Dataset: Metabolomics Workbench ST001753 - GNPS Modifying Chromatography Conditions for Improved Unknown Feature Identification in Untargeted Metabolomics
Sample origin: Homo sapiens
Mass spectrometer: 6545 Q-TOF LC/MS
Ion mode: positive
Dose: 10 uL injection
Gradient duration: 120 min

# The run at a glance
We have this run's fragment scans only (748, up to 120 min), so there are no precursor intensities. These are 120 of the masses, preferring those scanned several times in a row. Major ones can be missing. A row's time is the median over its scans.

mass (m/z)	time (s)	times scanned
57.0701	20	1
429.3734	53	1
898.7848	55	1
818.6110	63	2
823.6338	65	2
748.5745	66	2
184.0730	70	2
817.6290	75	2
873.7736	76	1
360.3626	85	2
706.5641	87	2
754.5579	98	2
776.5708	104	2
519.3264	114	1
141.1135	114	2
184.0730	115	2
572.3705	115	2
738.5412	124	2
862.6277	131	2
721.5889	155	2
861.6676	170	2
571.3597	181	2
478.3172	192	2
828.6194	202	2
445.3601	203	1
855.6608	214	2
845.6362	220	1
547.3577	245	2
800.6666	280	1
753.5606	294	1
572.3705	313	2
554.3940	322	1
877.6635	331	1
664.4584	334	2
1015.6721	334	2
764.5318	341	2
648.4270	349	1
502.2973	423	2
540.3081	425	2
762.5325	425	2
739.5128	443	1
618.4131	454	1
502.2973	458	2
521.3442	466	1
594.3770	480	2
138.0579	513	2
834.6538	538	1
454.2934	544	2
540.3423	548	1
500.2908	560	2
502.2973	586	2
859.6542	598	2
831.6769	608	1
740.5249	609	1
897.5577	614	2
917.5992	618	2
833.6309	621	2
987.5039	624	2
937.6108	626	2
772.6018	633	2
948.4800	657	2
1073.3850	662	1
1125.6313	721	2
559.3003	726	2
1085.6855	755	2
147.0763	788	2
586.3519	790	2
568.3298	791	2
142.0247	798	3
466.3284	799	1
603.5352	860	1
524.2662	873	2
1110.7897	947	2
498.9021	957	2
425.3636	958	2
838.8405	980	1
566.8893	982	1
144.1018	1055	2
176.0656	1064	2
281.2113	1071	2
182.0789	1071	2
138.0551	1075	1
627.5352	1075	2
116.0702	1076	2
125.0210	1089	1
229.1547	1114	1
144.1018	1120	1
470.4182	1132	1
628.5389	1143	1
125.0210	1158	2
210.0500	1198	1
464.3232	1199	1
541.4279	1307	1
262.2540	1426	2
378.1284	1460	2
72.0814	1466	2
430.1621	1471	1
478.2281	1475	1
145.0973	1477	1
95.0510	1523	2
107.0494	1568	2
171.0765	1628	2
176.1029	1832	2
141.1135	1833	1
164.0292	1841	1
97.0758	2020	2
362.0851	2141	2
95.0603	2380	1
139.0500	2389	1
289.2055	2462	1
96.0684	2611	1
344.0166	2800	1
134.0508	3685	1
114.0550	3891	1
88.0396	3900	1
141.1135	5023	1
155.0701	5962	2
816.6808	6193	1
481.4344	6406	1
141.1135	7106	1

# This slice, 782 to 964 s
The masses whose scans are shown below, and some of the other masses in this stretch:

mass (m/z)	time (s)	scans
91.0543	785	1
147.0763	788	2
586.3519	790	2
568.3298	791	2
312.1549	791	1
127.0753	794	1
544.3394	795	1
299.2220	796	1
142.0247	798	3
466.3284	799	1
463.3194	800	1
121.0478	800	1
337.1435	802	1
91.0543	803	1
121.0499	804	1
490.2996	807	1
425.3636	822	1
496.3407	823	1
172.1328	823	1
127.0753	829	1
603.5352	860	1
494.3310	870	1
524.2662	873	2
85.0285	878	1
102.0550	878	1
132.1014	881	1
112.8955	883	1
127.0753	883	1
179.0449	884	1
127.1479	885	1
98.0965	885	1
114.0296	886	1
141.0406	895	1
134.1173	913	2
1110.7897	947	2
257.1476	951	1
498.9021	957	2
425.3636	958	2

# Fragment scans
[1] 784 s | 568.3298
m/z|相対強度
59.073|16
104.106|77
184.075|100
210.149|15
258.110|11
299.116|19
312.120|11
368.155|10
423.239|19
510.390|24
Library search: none. No confident formula. Fragments with one fitting formula: 104.106 C5H14NO+.

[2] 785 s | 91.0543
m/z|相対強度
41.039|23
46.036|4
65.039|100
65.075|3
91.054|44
Ion formula C7H7+; adduct and structure open.
Assigned peaks:
  m/z 41.039 C3H5+ loss of C4H2
  m/z 65.039 C5H5+ loss of C2H2
  m/z 91.054 C7H7+ (precursor)

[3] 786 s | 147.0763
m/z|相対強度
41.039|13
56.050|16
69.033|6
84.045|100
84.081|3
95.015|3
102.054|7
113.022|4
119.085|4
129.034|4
C5H10N2O3, seen as [M+H]+; assigned to Glutamine, NC(=O)CCC(N)C(=O)O. Class: Carboxylic acids and derivatives.
Assigned peaks:
  m/z 41.039 C3H5+ loss of C2H6N2O3
  m/z 56.050 C3H6N+ loss of C2H5NO3
  m/z 69.033 C4H5O+ loss of CH6N2O2
  m/z 84.045 C4H6NO+ loss of CH5NO2
  m/z 102.054 C4H8NO2+ loss of CH3NO
Candidates for C5H10N2O3 [M+H]+, with the chance of each:
  Glutamine, NC(=O)CCC(N)C(=O)O, p=0.92
  other, p=0.08

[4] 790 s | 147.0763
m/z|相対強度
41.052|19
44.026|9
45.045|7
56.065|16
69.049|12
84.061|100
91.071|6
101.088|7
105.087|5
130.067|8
Ion formula C5H11N2O3+; adduct and structure open. This scan alone may not settle the call. Much of the strong signal is not assigned to this ion.

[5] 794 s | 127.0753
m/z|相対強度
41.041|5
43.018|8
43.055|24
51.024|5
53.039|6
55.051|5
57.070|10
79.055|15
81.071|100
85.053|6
C7H11O2+; most likely C7H10O2 as [M+H]+. No structure assigned.
Assigned peaks:
  m/z 43.018 C2H3O+ loss of C5H8O
  m/z 43.055 C3H7+ loss of C4H4O2
  m/z 51.024 C4H3+ loss of C3H8O2
  m/z 53.039 C4H5+ loss of C3H6O2
  m/z 57.070 C4H9+ loss of C3H2O2
  m/z 79.055 C6H7+ loss of CH4O2
  m/z 81.071 C6H9+ loss of CH2O2

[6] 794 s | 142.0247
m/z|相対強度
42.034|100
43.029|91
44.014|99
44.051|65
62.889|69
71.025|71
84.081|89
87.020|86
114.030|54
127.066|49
Ion formula probably C4H4N3O3+.
Assigned peaks:
  m/z 42.034 C2H4N+ loss of C2N2O3
  m/z 44.014 CH2NO+ loss of C3H2N2O2
  m/z 71.025 C2H3N2O+ loss of C2HNO2
  m/z 87.020 C2H3N2O2+ loss of C2HNO
  m/z 114.030 C3H4N3O2+ loss of CO

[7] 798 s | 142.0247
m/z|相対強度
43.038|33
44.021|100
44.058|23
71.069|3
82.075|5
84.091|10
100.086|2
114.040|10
Ion formula probably C4H4N3O3+. This scan alone may not settle the call. Much of the strong signal is not assigned to this ion.

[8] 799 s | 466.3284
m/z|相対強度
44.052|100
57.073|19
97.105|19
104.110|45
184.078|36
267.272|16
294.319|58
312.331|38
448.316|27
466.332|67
Ion formula probably C23H49NO6P+.

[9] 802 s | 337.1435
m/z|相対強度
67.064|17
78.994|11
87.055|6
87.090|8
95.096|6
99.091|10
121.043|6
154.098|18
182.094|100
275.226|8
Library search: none. No confident formula. Fragments with one fitting formula: 99.091 C5H11N2+, 87.055 C3H7N2O+.

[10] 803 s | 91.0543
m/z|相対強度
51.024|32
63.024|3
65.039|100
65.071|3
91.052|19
Ion formula C7H7+; adduct and structure open.
Assigned peaks:
  m/z 51.024 C4H3+ loss of C3H4
  m/z 65.039 C5H5+ loss of C2H2

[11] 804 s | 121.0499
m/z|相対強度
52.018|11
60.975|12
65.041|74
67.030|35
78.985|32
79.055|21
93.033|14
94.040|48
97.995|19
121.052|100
Ion formula probably C5H5N4+. The call may need more than this one scan.

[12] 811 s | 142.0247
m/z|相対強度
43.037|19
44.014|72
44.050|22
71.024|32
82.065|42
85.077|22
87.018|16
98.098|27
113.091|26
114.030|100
Ion formula probably C4H4N3O3+.
Assigned peaks:
  m/z 44.014 CH2NO+ loss of C3H2N2O2
  m/z 71.024 C2H3N2O+ loss of C2HNO2
  m/z 87.018 C2H3N2O2+ loss of C2HNO
  m/z 114.030 C3H4N3O2+ loss of CO

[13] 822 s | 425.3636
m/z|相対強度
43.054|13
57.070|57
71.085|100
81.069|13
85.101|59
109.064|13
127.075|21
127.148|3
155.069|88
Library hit: DINCH; C26H48O4; [M+H]+; CC(C)CCCCCCOC(=O)C1CCCCC1C(=O)OCCCCCCC(C)C.
Assigned peaks:
  m/z 57.070 C4H9+
  m/z 71.085 C5H11+
  m/z 81.069 C6H9+
  m/z 85.101 C6H13+
  m/z 109.064 C7H9O+
  m/z 127.075 C7H11O2+
  m/z 127.148 C9H19+
  m/z 155.069 C8H11O3+

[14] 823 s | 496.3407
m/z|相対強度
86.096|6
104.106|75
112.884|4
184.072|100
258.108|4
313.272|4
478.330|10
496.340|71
Lipid: LPC 16:0 (C24H50NO7P, [M+H]+).
Assigned peaks:
  m/z 86.096 C5H12N+
  m/z 104.106 C5H14NO+
  m/z 184.072 C5H15NO4P+
  m/z 258.108 C8H21NO6P+
  m/z 478.330 C24H49NO6P+ loss of H2O
  m/z 496.340 C24H51NO7P+ (precursor)

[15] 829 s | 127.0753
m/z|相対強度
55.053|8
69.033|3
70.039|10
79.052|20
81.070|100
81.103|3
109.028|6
C7H11O2+; most likely C7H10O2 as [M+H]+. No structure assigned.
Assigned peaks:
  m/z 55.053 C4H7+ loss of C3H4O2
  m/z 81.070 C6H9+ loss of CH2O2

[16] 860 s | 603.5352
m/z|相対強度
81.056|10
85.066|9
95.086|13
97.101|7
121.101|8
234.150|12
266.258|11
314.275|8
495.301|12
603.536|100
Ion formula probably C39H71O4+.

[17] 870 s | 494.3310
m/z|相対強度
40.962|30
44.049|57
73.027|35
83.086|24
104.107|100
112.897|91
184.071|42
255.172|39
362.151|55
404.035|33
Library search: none. No confident formula. Fragments with one fitting formula: 104.107 C5H14NO+, 83.086 C6H11+, 44.049 C2H6N+.

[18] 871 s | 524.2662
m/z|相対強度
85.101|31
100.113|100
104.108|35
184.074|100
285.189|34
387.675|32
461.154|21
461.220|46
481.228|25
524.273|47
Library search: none. No confident formula. Fragments with one fitting formula: 104.108 C5H14NO+, 100.113 C6H14N+, 85.101 C6H13+.

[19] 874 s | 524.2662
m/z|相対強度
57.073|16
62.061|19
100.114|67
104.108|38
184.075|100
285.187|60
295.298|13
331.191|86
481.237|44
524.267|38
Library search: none. No confident formula. Fragments with one fitting formula: 104.108 C5H14NO+, 100.114 C6H14N+, 62.061 C2H8NO+.

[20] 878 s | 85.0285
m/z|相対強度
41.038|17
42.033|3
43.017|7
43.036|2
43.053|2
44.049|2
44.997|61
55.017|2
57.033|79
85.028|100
Ion formula C4H5O2+; adduct and structure open. Another ion of the same compound would help confirm this.
Assigned peaks:
  m/z 41.038 C3H5+ loss of CO2
  m/z 43.017 C2H3O+ loss of C2H2O
  m/z 44.997 CHO2+ loss of C3H4
  m/z 57.033 C3H5O+ loss of CO
  m/z 85.028 C4H5O2+ (precursor)

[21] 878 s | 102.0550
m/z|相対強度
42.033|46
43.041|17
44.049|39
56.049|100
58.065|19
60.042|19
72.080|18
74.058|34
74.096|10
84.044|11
C4H8NO2+; most likely C4H7NO2 as [M+H]+. No structure assigned.
Assigned peaks:
  m/z 42.033 C2H4N+ loss of C2H4O2
  m/z 44.049 C2H6N+ loss of C2H2O2
  m/z 56.049 C3H6N+ loss of CH2O2
  m/z 58.065 C3H8N+ loss of CO2
  m/z 74.058 C3H8NO+ loss of CO
  m/z 84.044 C4H6NO+ loss of H2O
Candidates for C4H7NO2 [M+H]+, with the chance of each:
  3-(dimethylamino)oxiran-2-one, CN(C)C1OC1=O, p=0.10
  1-methylaziridine-2-carboxylic acid, CN1CC1C(=O)O, p=0.07
  other, p=0.83

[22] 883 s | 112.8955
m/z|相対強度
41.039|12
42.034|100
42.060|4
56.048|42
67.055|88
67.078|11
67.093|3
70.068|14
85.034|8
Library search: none. No confident formula.

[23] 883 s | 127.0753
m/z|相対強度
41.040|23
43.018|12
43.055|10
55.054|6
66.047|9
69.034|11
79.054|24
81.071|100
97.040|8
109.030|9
Ion formula C7H11O2+; adduct and structure open.
Assigned peaks:
  m/z 41.040 C3H5+ loss of C4H6O2
  m/z 43.018 C2H3O+ loss of C5H8O
  m/z 43.055 C3H7+ loss of C4H4O2
  m/z 55.054 C4H7+ loss of C3H4O2
  m/z 69.034 C4H5O+ loss of C3H6O
  m/z 79.054 C6H7+ loss of CH4O2
  m/z 81.071 C6H9+ loss of CH2O2

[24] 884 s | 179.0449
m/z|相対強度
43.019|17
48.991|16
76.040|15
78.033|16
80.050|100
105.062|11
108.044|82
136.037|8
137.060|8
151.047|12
C8H7N2O3+; most likely C8H6N2O3 as [M+H]+. No structure assigned.
Assigned peaks:
  m/z 43.019 C2H3O+ loss of C6H4N2O2
  m/z 78.033 C5H4N+ loss of C3H3NO3
  m/z 80.050 C5H6N+ loss of C3HNO3
  m/z 108.044 C6H6NO+ loss of C2HNO2

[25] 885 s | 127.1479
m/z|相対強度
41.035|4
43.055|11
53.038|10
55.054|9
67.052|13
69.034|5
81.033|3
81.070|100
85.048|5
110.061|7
Ion formula C9H19+; adduct and structure open. Much of the strong signal is not assigned to this ion.

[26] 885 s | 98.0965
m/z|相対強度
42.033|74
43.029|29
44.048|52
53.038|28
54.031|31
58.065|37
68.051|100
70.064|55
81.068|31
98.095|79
C6H12N+; most likely C6H11N as [M+H]+. No structure assigned.
Assigned peaks:
  m/z 42.033 C2H4N+ loss of C4H8
  m/z 44.048 C2H6N+ loss of C4H6
  m/z 53.038 C4H5+ loss of C2H7N
  m/z 58.065 C3H8N+ loss of C3H4
  m/z 68.051 C4H6N+ loss of C2H6
  m/z 70.064 C4H8N+ loss of C2H4
  m/z 81.068 C6H9+ loss of NH3
  m/z 98.095 C6H12N+ (precursor)

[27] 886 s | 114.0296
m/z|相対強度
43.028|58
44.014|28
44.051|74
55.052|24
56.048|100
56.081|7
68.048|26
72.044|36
Ion formula probably C3H4N3O2+. Much of the strong signal is not assigned to this ion.

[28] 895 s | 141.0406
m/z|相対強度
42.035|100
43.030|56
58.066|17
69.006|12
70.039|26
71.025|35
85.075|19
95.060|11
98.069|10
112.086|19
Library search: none. Formula candidates: C4H5N4O2+, score 0.72. If right, neutral C4H4N4O2, [M+H]+. Under C4H5N4O2+: assigned product ions: 71.025 C2H3N2O+, 42.035 C2H4N+.

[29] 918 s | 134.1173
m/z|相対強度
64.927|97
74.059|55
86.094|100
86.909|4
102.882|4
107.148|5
Ion formula C6H16NO2+; adduct and structure open. This scan alone may not settle the call. Much of the strong signal is not assigned to this ion.

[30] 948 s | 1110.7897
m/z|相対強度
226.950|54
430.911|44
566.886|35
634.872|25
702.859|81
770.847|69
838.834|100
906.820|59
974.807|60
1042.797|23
Reads as salt cluster ion.

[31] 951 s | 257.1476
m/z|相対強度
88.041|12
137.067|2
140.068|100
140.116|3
Ion formula C10H22N2NaO4+; adduct and structure open. This scan alone may not settle the call.
Assigned peaks:
  m/z 140.068 C5H11NNaO2+ loss of C5H11NO2

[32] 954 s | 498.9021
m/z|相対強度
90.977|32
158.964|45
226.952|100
Reads as salt cluster ion.

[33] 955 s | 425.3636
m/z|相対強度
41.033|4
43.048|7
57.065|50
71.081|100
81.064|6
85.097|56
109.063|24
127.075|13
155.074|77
Ion formula probably C26H49O4+. Much of the strong signal is not assigned to this ion.

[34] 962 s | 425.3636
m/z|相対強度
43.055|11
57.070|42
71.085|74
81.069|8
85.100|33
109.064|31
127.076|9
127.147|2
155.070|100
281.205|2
Level 2: DINCH | C26H48O4 | [M+H]+ | C(C)(C)CCCCCCOC(=O)C1CCCCC1C(=O)OCCCCCCC(C)C Stereochemistry is not determined.
Assigned peaks:
  m/z 57.070 C4H9+
  m/z 71.085 C5H11+
  m/z 81.069 C6H9+
  m/z 85.100 C6H13+
  m/z 109.064 C7H9O+
  m/z 127.076 C7H11O2+
  m/z 127.147 C9H19+
  m/z 155.070 C8H11O3+

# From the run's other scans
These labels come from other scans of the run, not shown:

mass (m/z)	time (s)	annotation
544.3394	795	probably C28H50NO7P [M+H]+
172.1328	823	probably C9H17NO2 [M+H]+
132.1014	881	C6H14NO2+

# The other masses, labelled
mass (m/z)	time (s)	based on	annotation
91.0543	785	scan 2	C7H7+
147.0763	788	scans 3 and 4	Glutamine, C5H10N2O3 [M+H]+
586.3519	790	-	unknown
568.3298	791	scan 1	unknown
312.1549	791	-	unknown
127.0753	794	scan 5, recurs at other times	probably C7H10O2 [M+H]+ (perhaps background, or a peak's tail)
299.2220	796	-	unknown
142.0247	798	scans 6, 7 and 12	tentatively C4H4N3O3+
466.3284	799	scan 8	tentatively C23H49NO6P+
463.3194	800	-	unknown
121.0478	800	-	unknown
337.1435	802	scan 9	unknown
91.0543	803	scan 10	C7H7+
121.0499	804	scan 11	tentatively C5H5N4+
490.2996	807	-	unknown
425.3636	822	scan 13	putatively DINCH, C26H48O4 [M+H]+, usually a lab contaminant
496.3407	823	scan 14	LPC 16:0, C24H50NO7P [M+H]+
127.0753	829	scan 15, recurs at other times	probably C7H10O2 [M+H]+ (perhaps background, or a peak's tail)
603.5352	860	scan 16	tentatively C39H71O4+
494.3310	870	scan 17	unknown
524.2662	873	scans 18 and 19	unknown
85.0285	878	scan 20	probably C4H5O2+
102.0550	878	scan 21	probably C4H7NO2 [M+H]+
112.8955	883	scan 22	unknown
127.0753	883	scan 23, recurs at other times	C7H11O2+ (perhaps background, or a peak's tail)
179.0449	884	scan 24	probably C8H6N2O3 [M+H]+
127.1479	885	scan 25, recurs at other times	probably C9H19+ (the spectrum may be mixed) (perhaps background, or a peak's tail)
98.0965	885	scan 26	probably C6H11N [M+H]+
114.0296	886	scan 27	tentatively C3H4N3O2+ (the spectrum may be mixed)
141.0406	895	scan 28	unknown
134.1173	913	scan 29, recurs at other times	probably C6H16NO2+ (the spectrum may be mixed) (perhaps background, or a peak's tail)
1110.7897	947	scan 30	probably a salt cluster ion
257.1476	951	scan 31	probably C10H22N2NaO4+
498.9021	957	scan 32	probably a salt cluster ion
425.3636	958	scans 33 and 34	putatively DINCH, C26H48O4 [M+H]+, usually a lab contaminant